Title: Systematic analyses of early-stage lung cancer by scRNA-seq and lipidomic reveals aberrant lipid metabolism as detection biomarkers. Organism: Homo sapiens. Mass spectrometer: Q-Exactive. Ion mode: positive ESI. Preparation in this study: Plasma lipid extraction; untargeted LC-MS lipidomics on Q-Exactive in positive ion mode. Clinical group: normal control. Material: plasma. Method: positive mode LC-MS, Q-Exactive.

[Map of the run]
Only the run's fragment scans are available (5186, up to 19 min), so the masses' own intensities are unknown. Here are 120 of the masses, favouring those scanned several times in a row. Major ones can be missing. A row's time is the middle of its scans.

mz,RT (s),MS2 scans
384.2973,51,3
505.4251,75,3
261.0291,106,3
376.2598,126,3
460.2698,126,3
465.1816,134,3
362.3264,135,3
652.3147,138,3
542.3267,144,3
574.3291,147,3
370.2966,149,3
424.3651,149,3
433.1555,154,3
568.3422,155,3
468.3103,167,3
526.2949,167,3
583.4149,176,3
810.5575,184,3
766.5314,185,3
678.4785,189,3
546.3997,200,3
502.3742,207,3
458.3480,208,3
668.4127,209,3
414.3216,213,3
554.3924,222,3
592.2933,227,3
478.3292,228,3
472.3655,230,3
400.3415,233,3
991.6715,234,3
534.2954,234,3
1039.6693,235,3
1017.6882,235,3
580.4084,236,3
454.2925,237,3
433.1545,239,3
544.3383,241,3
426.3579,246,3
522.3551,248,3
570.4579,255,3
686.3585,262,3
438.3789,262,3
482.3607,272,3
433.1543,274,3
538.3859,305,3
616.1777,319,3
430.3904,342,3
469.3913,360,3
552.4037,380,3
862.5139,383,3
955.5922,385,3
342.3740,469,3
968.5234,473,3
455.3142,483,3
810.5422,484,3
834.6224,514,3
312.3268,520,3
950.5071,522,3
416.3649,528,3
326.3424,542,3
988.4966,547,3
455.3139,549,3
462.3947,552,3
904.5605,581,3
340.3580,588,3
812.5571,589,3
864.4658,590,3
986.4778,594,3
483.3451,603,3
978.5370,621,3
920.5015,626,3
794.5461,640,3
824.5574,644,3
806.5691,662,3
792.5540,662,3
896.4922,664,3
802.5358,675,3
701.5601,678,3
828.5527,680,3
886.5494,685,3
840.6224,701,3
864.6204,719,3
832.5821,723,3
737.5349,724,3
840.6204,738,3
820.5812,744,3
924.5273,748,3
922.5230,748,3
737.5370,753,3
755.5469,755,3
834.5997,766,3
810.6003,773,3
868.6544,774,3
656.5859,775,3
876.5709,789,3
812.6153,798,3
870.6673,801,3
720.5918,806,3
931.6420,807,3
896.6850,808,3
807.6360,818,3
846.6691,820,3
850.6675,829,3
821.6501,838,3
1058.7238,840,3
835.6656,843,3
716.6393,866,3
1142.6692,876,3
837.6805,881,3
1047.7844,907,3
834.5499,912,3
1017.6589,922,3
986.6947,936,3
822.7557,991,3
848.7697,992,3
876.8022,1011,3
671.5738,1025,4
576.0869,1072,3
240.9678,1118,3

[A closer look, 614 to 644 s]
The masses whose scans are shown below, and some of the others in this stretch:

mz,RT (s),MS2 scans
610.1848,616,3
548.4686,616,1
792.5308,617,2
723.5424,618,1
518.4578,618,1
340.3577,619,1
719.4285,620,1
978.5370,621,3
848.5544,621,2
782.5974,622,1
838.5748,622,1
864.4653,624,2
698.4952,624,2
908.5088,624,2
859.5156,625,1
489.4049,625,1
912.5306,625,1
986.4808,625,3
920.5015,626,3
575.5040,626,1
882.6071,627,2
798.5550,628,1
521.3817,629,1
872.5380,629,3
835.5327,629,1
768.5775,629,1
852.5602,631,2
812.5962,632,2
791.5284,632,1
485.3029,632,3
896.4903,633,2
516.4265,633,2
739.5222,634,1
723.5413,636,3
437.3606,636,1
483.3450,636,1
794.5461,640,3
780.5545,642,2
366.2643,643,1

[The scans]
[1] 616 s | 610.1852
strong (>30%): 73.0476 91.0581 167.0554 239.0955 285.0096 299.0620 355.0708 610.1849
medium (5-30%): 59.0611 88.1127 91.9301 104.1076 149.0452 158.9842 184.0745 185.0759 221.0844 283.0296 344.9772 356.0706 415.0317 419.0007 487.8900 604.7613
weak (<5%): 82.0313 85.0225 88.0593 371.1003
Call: Reads as siloxane background ion.

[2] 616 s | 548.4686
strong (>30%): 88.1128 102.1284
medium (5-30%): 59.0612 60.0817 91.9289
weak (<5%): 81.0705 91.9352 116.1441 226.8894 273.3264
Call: By mass alone: 102.1284 C6H16N+, 88.1128 C5H14N+, 60.0817 C3H10N+, 59.0612 C2H7N2+. No confident formula. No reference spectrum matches.

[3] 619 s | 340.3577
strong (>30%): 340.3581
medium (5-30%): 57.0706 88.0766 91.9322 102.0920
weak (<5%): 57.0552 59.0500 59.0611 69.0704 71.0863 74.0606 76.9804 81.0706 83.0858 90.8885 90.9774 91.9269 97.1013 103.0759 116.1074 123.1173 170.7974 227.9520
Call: Ion C22H46NO+, likely [M+H]+ of C22H45NO; structure open.
Chance of each structure for C22H45NO [M+H]+: Docosanamide, CCCCCCCCCCCCCCCCCCCCCC(N)=O 18%; 4-octadecylmorpholine, CCCCCCCCCCCCCCCCCCN1CCOCC1 4%; other 78%
Peak assignments: 340.3581 precursor; 123.1173 C9H15+; 116.1074 C6H14NO+; 102.0920 C5H12NO+; 97.1013 C7H13+; 88.0766 C4H10NO+; 83.0858 C6H11+; 81.0706 C6H9+; 74.0606 C3H8NO+; 71.0863 C5H11+; 69.0704 C5H9+; 59.0500 C3H7O+; 57.0706 C4H9+

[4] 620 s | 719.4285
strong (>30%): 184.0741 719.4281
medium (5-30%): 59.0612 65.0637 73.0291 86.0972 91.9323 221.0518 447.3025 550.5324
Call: By mass alone: 86.0972 C5H12N+, 73.0291 C3H5O2+, 59.0612 C2H7N2+. No confident formula. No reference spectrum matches.

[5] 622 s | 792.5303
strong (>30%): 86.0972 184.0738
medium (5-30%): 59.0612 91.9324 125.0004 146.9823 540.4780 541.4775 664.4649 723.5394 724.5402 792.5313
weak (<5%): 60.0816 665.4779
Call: By mass alone: 86.0972 C5H12N+, 59.0612 C2H7N2+. No confident formula. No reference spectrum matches.

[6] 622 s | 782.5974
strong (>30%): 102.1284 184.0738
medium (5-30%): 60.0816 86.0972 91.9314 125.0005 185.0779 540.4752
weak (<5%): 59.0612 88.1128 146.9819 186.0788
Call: By mass alone: 102.1284 C6H16N+, 86.0972 C5H12N+, 60.0816 C3H10N+. No confident formula. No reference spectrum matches.

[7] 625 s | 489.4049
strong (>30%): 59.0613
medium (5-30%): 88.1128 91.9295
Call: Tentative formulas, best first: C30H53N2O3+, score 0.66. The first would be C30H52N2O3 as [M+H]+. If C30H53N2O3+: fragment formulas: 88.1128 C5H14N+, 59.0613 C2H7N2+. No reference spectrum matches.

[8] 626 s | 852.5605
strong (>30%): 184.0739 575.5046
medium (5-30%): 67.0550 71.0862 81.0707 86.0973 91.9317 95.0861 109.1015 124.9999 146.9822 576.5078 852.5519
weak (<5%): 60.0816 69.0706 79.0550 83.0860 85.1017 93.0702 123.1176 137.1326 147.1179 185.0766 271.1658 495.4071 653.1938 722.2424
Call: Ion formula C43H83NO13P+; adduct and structure open. Likely class: Glycerophospholipids. This scan alone may not settle the call.
Peak assignments: 575.5046 C37H67O4+; 184.0739 C5H15NO4P+; 124.9999 C2H6O4P+; 109.1015 C8H13+; 95.0861 C7H11+; 81.0707 C6H9+; 71.0862 C5H11+; 69.0706 C5H9+; 67.0550 C5H7+

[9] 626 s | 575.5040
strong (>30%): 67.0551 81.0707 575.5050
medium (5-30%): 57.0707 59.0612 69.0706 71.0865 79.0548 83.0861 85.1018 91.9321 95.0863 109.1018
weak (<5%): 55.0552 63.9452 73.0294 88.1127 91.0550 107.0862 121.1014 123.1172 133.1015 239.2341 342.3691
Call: Tentative composition C37H67O4+. This spectrum alone may not be enough to confirm it.
Peak assignments: 575.5050 precursor; 133.1015 C10H13+; 123.1172 C9H15+; 121.1014 C9H13+; 109.1018 C8H13+; 107.0862 C8H11+; 95.0863 C7H11+; 91.0550 C7H7+; 85.1018 C6H13+; 83.0861 C6H11+; 81.0707 C6H9+; 79.0548 C6H7+; 73.0294 C3H5O2+; 71.0865 C5H11+; 69.0706 C5H9+; 67.0551 C5H7+; 57.0707 C4H9+; 55.0552 C4H7+

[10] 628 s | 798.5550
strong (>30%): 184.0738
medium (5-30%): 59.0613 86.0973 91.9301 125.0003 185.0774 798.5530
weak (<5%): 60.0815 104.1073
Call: By mass alone: 86.0973 C5H12N+, 59.0613 C2H7N2+. No confident formula. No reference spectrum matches.

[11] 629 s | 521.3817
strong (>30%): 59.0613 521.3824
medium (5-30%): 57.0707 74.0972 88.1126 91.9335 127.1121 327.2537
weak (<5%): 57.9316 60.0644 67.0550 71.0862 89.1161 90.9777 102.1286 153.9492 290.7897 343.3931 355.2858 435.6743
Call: Ion formula C29H54NaO6+; adduct and structure open.

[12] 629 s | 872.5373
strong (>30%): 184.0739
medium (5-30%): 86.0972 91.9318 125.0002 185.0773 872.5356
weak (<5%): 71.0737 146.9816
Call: Tentative composition C47H80NNaO10P+. This ion alone may not settle the call.
Peak assignments: 86.0972 C5H12N+

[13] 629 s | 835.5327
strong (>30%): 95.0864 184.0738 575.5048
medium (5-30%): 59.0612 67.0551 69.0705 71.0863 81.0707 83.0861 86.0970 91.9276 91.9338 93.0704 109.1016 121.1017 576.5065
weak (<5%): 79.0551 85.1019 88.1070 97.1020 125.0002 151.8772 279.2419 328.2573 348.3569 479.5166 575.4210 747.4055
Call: By mass alone: 121.1017 C9H13+, 109.1016 C8H13+, 95.0864 C7H11+, 93.0704 C7H9+, 86.0970 C5H12N+, 83.0861 C6H11+, 81.0707 C6H9+, 71.0863 C5H11+, 69.0705 C5H9+, 67.0551 C5H7+, 59.0612 C2H7N2+. No confident formula. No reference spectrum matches.

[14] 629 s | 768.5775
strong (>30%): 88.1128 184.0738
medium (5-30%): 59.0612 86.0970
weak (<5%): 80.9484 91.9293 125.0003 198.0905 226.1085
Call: By mass alone: 88.1128 C5H14N+, 86.0970 C5H12N+, 59.0612 C2H7N2+. No confident formula. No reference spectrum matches.

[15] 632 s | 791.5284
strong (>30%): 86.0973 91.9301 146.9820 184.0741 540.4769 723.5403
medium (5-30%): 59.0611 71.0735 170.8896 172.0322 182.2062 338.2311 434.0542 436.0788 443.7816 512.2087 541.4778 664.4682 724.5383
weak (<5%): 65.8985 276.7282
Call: By mass alone: 86.0973 C5H12N+, 59.0611 C2H7N2+. No confident formula. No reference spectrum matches.

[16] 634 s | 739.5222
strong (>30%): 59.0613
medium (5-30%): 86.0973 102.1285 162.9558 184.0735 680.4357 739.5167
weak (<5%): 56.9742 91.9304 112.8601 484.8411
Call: Tentative composition C44H71N2O7+. This ion alone may not settle the call.
Peak assignments: 102.1285 C6H16N+; 86.0973 C5H12N+; 59.0613 C2H7N2+

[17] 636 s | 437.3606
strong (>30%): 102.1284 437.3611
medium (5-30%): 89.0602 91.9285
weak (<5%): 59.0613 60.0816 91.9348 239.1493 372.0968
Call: By mass alone: 102.1284 C6H16N+, 89.0602 C4H9O2+. No confident formula. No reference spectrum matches.

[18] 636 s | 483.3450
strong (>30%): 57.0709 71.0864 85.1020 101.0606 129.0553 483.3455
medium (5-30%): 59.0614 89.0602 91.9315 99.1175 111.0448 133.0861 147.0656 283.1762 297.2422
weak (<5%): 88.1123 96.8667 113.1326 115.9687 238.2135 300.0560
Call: [M+Na]+ of C29H48O4; a weak lead is 2-O-(8-methylnonyl) 1-O-undecyl benzene-1,2-dicarboxylate, CCCCCCCCCCCOC(=O)c1ccccc1C(=O)OCCCCCCCC(C)C or something close to it. This ion alone may not settle the call.
Peak assignments: 483.3455 precursor; 147.0656 C6H11O4+; 129.0553 C6H9O3+; 113.1326 C8H17+; 111.0448 C6H7O2+; 101.0606 C5H9O2+; 99.1175 C7H15+; 85.1020 C6H13+; 71.0864 C5H11+; 57.0709 C4H9+

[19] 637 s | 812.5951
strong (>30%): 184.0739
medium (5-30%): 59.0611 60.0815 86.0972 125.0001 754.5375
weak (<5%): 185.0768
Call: By mass alone: 86.0972 C5H12N+, 60.0815 C3H10N+, 59.0611 C2H7N2+. No confident formula. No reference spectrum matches.

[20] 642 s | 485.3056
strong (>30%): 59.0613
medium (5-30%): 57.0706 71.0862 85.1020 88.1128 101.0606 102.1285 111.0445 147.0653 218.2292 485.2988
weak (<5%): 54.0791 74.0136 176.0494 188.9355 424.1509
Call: By mass alone: 102.1285 C6H16N+, 88.1128 C5H14N+, 85.1020 C6H13+, 71.0862 C5H11+, 59.0613 C2H7N2+, 57.0706 C4H9+. Tentative formulas, best first: C25H45N2O5S+, score 0.19. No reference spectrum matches.

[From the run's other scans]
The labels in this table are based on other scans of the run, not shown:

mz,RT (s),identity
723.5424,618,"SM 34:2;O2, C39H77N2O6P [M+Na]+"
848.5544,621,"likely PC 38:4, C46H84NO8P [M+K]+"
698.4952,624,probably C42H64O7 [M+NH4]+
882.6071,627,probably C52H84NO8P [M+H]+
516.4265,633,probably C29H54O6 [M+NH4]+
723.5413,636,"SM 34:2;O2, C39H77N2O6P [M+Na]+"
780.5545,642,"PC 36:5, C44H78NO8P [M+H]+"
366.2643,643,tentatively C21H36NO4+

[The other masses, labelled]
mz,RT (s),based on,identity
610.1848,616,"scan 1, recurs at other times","probably a siloxane background ion (perhaps background, or a peak's tail)"
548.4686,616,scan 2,not assigned
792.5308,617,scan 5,not assigned
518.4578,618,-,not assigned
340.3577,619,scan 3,probably C22H45NO [M+H]+
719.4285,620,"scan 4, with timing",probably [M+K]+ of the molecule that gives 698.4952 (C42H64O7)
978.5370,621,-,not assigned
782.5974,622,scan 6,not assigned
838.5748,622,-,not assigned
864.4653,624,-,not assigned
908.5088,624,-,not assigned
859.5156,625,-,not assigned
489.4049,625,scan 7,not assigned
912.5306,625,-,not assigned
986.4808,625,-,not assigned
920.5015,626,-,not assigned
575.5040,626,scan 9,tentatively C37H67O4+
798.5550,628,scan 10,not assigned
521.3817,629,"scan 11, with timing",probably [M+Na]+ of the molecule that gives 516.4265 (C29H54O6)
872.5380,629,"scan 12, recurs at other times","tentatively C47H80NNaO10P+ (perhaps background, or a peak's tail)"
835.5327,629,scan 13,not assigned
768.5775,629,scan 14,not assigned
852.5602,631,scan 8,probably C43H83NO13P+
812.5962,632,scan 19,not assigned
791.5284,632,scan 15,not assigned
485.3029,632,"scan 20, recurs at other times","not assigned (perhaps background, or a peak's tail)"
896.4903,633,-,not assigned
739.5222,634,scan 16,tentatively C44H71N2O7+
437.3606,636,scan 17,not assigned
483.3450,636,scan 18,"tentatively 2-O-(8-methylnonyl) 1-O-undecyl benzene-1,2-dicarboxylate or an isomer, C29H48O4 [M+Na]+, usually a lab contaminant"
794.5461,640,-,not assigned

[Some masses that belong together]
- At 624 s, 2 masses probably come from one molecule, C42H64O7: 698.4952 [M+NH4]+ and 719.4285 [M+K]+.
- At 633 s, 2 masses probably come from one molecule, C29H54O6: 516.4265 [M+NH4]+ and 521.3817 [M+Na]+.